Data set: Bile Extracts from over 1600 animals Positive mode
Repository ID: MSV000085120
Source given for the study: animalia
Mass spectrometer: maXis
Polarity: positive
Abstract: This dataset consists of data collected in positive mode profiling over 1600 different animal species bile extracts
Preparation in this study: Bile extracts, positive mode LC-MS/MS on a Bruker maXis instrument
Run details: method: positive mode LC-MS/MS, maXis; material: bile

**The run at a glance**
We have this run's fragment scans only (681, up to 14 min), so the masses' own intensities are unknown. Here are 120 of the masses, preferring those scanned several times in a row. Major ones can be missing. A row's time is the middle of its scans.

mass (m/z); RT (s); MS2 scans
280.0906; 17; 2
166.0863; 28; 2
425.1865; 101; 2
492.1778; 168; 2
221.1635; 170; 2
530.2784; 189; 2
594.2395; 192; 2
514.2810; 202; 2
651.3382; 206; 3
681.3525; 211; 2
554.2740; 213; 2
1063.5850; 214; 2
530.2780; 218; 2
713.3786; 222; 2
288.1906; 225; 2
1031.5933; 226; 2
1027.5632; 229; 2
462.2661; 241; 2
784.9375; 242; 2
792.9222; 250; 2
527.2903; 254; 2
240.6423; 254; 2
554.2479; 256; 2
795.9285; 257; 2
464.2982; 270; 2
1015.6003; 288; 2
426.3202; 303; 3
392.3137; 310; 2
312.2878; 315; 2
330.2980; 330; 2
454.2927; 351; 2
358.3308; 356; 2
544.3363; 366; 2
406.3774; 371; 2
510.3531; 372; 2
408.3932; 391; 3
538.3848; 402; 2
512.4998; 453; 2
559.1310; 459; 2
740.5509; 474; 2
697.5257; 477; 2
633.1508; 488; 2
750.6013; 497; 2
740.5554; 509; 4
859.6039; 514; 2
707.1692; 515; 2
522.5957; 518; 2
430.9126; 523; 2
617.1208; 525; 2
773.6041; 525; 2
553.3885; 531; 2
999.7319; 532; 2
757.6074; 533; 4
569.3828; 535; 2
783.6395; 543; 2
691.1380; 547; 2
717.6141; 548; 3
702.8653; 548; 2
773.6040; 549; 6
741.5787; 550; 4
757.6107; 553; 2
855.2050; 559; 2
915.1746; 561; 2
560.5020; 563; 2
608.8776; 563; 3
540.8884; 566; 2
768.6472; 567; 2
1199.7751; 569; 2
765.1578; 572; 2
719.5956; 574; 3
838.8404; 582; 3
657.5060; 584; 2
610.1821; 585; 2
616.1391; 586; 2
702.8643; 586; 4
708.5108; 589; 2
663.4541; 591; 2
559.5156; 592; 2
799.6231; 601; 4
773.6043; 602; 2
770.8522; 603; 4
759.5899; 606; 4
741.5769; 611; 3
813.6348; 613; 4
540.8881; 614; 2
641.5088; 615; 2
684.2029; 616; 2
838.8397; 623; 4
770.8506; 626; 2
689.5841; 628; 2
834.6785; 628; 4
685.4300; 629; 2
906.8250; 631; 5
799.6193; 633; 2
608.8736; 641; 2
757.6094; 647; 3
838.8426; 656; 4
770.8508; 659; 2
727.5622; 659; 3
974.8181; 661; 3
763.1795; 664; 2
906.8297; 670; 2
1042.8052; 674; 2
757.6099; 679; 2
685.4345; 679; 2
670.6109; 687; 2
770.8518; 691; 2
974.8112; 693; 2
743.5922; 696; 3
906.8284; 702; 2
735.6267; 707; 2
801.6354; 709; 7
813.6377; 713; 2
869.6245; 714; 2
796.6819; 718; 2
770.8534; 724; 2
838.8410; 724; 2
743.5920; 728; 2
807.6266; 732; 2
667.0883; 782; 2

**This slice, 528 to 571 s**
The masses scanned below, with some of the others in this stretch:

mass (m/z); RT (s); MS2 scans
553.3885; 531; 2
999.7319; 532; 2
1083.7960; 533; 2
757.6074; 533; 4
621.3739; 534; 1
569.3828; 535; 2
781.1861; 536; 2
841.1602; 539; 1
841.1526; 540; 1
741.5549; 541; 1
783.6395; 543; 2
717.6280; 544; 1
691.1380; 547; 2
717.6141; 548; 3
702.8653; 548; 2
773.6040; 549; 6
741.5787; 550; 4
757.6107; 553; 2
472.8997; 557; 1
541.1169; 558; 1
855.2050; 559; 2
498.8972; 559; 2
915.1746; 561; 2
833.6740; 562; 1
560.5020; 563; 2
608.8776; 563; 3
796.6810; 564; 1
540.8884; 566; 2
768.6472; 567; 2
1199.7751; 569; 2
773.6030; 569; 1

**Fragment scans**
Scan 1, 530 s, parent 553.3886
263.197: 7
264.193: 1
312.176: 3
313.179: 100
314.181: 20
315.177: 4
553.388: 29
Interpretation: Ion C30H58NaO5S+, likely [M+Na]+ of C30H58O5S; structure open. Confidence 0.71.
Chance of each structure for C30H58O5S [M+Na]+:
- Didodecyl 3,3'-sulphinylbispropionate, CCCCCCCCCCCCOC(=O)CC[S+]([O-])CCC(=O)OCCCCCCCCCCCC (37%)
- other (63%)
Annotated peaks:
- 553.388 C30H58NaO5S+ (precursor)
- 313.179 C15H30NaO3S+
- 263.197 C15H28NaO2+

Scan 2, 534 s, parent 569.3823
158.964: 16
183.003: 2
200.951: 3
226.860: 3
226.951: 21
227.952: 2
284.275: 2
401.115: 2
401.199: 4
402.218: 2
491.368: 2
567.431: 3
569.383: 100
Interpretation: The ion is C33H54NaO6+. Another ion of the same compound would help confirm this.

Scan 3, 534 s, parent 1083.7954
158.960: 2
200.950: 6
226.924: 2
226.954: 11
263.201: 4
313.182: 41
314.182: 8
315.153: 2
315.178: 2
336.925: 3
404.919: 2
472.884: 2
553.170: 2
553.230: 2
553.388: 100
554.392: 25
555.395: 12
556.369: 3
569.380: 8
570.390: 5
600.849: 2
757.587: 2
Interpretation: Appears at about the same time as scan 1, and together they fit one molecule, C30H58O5S, as [M+Na]+ there and [2M+Na]+ here. So this ion is probably C60H116NaO10S2+.

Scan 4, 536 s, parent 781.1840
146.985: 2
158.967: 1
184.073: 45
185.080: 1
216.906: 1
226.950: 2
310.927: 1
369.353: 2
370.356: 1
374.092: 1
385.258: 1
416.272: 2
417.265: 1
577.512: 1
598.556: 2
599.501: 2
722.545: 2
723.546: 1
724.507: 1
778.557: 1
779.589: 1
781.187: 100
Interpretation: Likely siloxane background ion. This scan alone may not settle the call. Confidence 0.93.

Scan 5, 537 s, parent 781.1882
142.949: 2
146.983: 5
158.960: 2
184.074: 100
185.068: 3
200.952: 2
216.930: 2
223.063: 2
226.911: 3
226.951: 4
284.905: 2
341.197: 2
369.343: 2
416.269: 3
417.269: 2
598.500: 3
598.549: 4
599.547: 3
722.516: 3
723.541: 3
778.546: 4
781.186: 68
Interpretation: Likely siloxane background ion. This scan alone may not settle the call. Confidence 0.93.

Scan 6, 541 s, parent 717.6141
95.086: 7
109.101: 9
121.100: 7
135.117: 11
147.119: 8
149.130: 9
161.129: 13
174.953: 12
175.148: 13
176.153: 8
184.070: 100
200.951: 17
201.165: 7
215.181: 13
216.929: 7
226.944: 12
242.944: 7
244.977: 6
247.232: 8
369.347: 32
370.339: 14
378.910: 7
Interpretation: Small ions: 135.117 C10H15+, 109.101 C8H13+, 95.086 C7H11+. No confident formula. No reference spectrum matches.

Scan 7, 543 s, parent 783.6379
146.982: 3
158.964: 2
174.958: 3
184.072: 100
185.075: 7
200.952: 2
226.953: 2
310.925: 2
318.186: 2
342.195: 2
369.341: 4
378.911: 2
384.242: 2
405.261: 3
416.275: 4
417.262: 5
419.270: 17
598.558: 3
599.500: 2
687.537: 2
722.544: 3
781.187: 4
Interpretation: Probably SM 40:3;O2, C45H87N2O6P, as [M+H]+. Confidence 0.81.
Annotated peaks:
- 184.072 C5H15NO4P+

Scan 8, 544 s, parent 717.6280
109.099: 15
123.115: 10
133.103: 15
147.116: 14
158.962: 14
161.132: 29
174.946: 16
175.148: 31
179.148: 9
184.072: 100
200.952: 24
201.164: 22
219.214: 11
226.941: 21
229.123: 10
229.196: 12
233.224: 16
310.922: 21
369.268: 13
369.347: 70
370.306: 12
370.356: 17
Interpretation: No confident formula. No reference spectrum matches.

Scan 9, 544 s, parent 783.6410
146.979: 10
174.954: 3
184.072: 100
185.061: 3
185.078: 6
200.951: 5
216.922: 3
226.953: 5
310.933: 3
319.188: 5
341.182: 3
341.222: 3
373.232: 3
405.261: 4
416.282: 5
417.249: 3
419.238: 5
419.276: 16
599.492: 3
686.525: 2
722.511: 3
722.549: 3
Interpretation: Probably SM 40:3;O2, C45H87N2O6P, as [M+H]+. Confidence 0.79.
Annotated peaks:
- 184.072 C5H15NO4P+

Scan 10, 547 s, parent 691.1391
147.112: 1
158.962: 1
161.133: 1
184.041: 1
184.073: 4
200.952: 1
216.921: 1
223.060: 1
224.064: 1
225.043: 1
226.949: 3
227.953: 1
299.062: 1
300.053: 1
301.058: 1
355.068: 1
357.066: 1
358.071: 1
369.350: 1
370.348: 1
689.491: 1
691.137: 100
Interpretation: Likely inorganic or metal-containing ion. This scan alone may not settle the call. Confidence 0.78.

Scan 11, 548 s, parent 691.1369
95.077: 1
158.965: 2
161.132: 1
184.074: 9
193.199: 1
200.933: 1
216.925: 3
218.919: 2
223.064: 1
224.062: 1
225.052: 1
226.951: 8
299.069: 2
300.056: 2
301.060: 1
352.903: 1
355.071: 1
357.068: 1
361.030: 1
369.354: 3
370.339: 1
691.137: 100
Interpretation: Likely inorganic or metal-containing ion. This scan alone may not settle the call. Confidence 0.77.

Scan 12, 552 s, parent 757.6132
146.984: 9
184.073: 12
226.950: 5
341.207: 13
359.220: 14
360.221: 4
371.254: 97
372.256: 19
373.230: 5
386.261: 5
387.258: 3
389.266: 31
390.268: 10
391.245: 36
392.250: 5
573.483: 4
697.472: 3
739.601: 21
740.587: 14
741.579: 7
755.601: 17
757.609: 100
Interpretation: Mass differences fit NH3 to 740.587, H2O to 739.601. No confident formula. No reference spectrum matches.

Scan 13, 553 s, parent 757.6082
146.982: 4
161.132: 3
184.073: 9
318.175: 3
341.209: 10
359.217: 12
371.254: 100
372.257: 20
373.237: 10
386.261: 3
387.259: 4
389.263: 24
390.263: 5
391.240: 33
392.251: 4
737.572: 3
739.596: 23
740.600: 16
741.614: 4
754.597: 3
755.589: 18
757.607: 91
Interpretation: Mass differences fit H2O to 739.596. Ranked ion formulas (unconfirmed): C46H81N2O6+ 0.24. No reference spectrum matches.

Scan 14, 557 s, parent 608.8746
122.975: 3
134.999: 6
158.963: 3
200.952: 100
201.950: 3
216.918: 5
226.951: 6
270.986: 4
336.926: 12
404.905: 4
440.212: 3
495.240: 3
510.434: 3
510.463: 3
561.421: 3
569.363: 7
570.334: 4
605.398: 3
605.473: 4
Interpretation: Likely inorganic or metal-containing ion. Confidence 0.80.

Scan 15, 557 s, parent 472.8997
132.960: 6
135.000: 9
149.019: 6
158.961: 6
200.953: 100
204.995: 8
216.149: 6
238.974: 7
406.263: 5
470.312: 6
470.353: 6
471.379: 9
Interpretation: Likely inorganic or metal-containing ion. This scan alone may not settle the call. Confidence 0.64.

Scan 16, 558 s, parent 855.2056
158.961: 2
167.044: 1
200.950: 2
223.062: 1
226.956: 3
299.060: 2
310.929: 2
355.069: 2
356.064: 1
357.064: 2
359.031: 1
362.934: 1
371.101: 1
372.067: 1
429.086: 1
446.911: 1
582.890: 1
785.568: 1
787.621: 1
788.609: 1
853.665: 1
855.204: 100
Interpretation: Best ion formula, uncertain: C42H40NaO18+. This scan alone may not settle the call. Confidence 0.74.
Annotated peaks:
- 855.204 C42H40NaO18+ (precursor)
- 371.101 C25H16NaO2+
- 223.062 C11H11O5+

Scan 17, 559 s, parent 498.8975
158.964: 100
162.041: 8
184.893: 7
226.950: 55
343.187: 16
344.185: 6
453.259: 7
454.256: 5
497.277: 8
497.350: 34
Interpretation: Likely salt cluster ion. This scan alone may not settle the call. Confidence 0.68.

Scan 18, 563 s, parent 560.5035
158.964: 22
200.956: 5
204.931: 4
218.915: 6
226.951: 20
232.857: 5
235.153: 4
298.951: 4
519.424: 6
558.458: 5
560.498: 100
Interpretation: Likely inorganic or metal-containing ion. This scan alone may not settle the call. Confidence 0.66.

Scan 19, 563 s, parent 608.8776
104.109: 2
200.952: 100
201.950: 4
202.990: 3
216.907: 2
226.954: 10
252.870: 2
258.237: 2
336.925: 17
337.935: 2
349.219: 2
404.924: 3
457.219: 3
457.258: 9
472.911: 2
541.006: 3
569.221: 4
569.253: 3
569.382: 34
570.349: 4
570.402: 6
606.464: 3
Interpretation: Likely inorganic or metal-containing ion. Confidence 0.80.

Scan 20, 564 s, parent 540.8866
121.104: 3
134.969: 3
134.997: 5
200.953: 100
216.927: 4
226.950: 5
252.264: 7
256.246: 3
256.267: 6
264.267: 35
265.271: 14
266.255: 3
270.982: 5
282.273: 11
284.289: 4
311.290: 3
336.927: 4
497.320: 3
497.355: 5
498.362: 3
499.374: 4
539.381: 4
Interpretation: Likely inorganic or metal-containing ion. This scan alone may not settle the call. Confidence 0.63.

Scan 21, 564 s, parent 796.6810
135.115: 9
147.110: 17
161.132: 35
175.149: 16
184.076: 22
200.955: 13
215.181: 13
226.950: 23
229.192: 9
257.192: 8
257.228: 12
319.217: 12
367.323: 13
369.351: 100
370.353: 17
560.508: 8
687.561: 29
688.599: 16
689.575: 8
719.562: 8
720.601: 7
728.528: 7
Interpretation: Small ions: 161.132 C12H17+. No confident formula. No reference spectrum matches.

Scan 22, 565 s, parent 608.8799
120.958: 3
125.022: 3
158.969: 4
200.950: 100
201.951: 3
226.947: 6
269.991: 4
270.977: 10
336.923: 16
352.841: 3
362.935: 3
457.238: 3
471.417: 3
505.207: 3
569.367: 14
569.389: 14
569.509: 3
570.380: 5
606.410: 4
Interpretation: Likely inorganic or metal-containing ion. Confidence 0.80.

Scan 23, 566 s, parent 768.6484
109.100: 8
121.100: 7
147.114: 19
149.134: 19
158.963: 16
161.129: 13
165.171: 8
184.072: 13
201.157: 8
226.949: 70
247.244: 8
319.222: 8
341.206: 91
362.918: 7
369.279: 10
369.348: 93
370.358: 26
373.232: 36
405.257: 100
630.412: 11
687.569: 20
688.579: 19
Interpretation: Small ions: 149.134 C11H17+. No confident formula. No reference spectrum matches.

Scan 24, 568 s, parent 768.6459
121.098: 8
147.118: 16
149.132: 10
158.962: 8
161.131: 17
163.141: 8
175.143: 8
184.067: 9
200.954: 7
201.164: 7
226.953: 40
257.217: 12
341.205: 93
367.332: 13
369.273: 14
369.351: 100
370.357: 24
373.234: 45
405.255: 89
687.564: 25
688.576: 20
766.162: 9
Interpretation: Small ions: 149.132 C11H17+. No confident formula. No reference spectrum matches.

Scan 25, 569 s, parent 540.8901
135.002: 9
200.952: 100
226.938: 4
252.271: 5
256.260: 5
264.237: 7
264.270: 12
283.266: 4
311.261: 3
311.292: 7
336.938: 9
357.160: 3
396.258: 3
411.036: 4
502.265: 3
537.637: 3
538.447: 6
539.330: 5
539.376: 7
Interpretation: Likely inorganic or metal-containing ion. Confidence 0.80.

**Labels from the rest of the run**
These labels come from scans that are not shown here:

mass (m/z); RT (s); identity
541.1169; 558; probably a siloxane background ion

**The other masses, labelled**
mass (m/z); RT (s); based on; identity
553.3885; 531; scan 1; probably C30H58O5S [M+Na]+
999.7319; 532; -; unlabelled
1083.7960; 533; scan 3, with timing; probably [2M+Na]+ of the molecule that gives 553.3885 (C30H58O5S)
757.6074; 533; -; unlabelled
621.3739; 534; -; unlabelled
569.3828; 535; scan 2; probably C33H54NaO6+
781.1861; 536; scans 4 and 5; probably a siloxane background ion
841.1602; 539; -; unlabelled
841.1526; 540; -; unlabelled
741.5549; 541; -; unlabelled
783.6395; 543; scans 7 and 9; likely SM 40:3;O2, C45H87N2O6P [M+H]+
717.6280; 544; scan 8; unlabelled
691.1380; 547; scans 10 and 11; probably an inorganic or metal-containing ion
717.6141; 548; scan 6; unlabelled
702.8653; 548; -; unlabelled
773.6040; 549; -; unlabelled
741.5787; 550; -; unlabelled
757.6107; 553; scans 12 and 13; unlabelled
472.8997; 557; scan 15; probably an inorganic or metal-containing ion
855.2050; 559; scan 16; tentatively C42H40NaO18+
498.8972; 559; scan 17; probably a salt cluster ion
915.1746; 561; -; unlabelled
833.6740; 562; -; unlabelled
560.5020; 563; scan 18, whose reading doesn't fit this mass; unlabelled
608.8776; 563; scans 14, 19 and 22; probably an inorganic or metal-containing ion
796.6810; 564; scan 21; unlabelled
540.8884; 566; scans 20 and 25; probably an inorganic or metal-containing ion
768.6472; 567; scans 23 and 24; unlabelled
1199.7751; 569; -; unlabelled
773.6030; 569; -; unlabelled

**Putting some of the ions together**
- At 531 s, 2 masses probably come from one molecule, C30H58O5S: 553.3885 [M+Na]+ and 1083.7960 [2M+Na]+.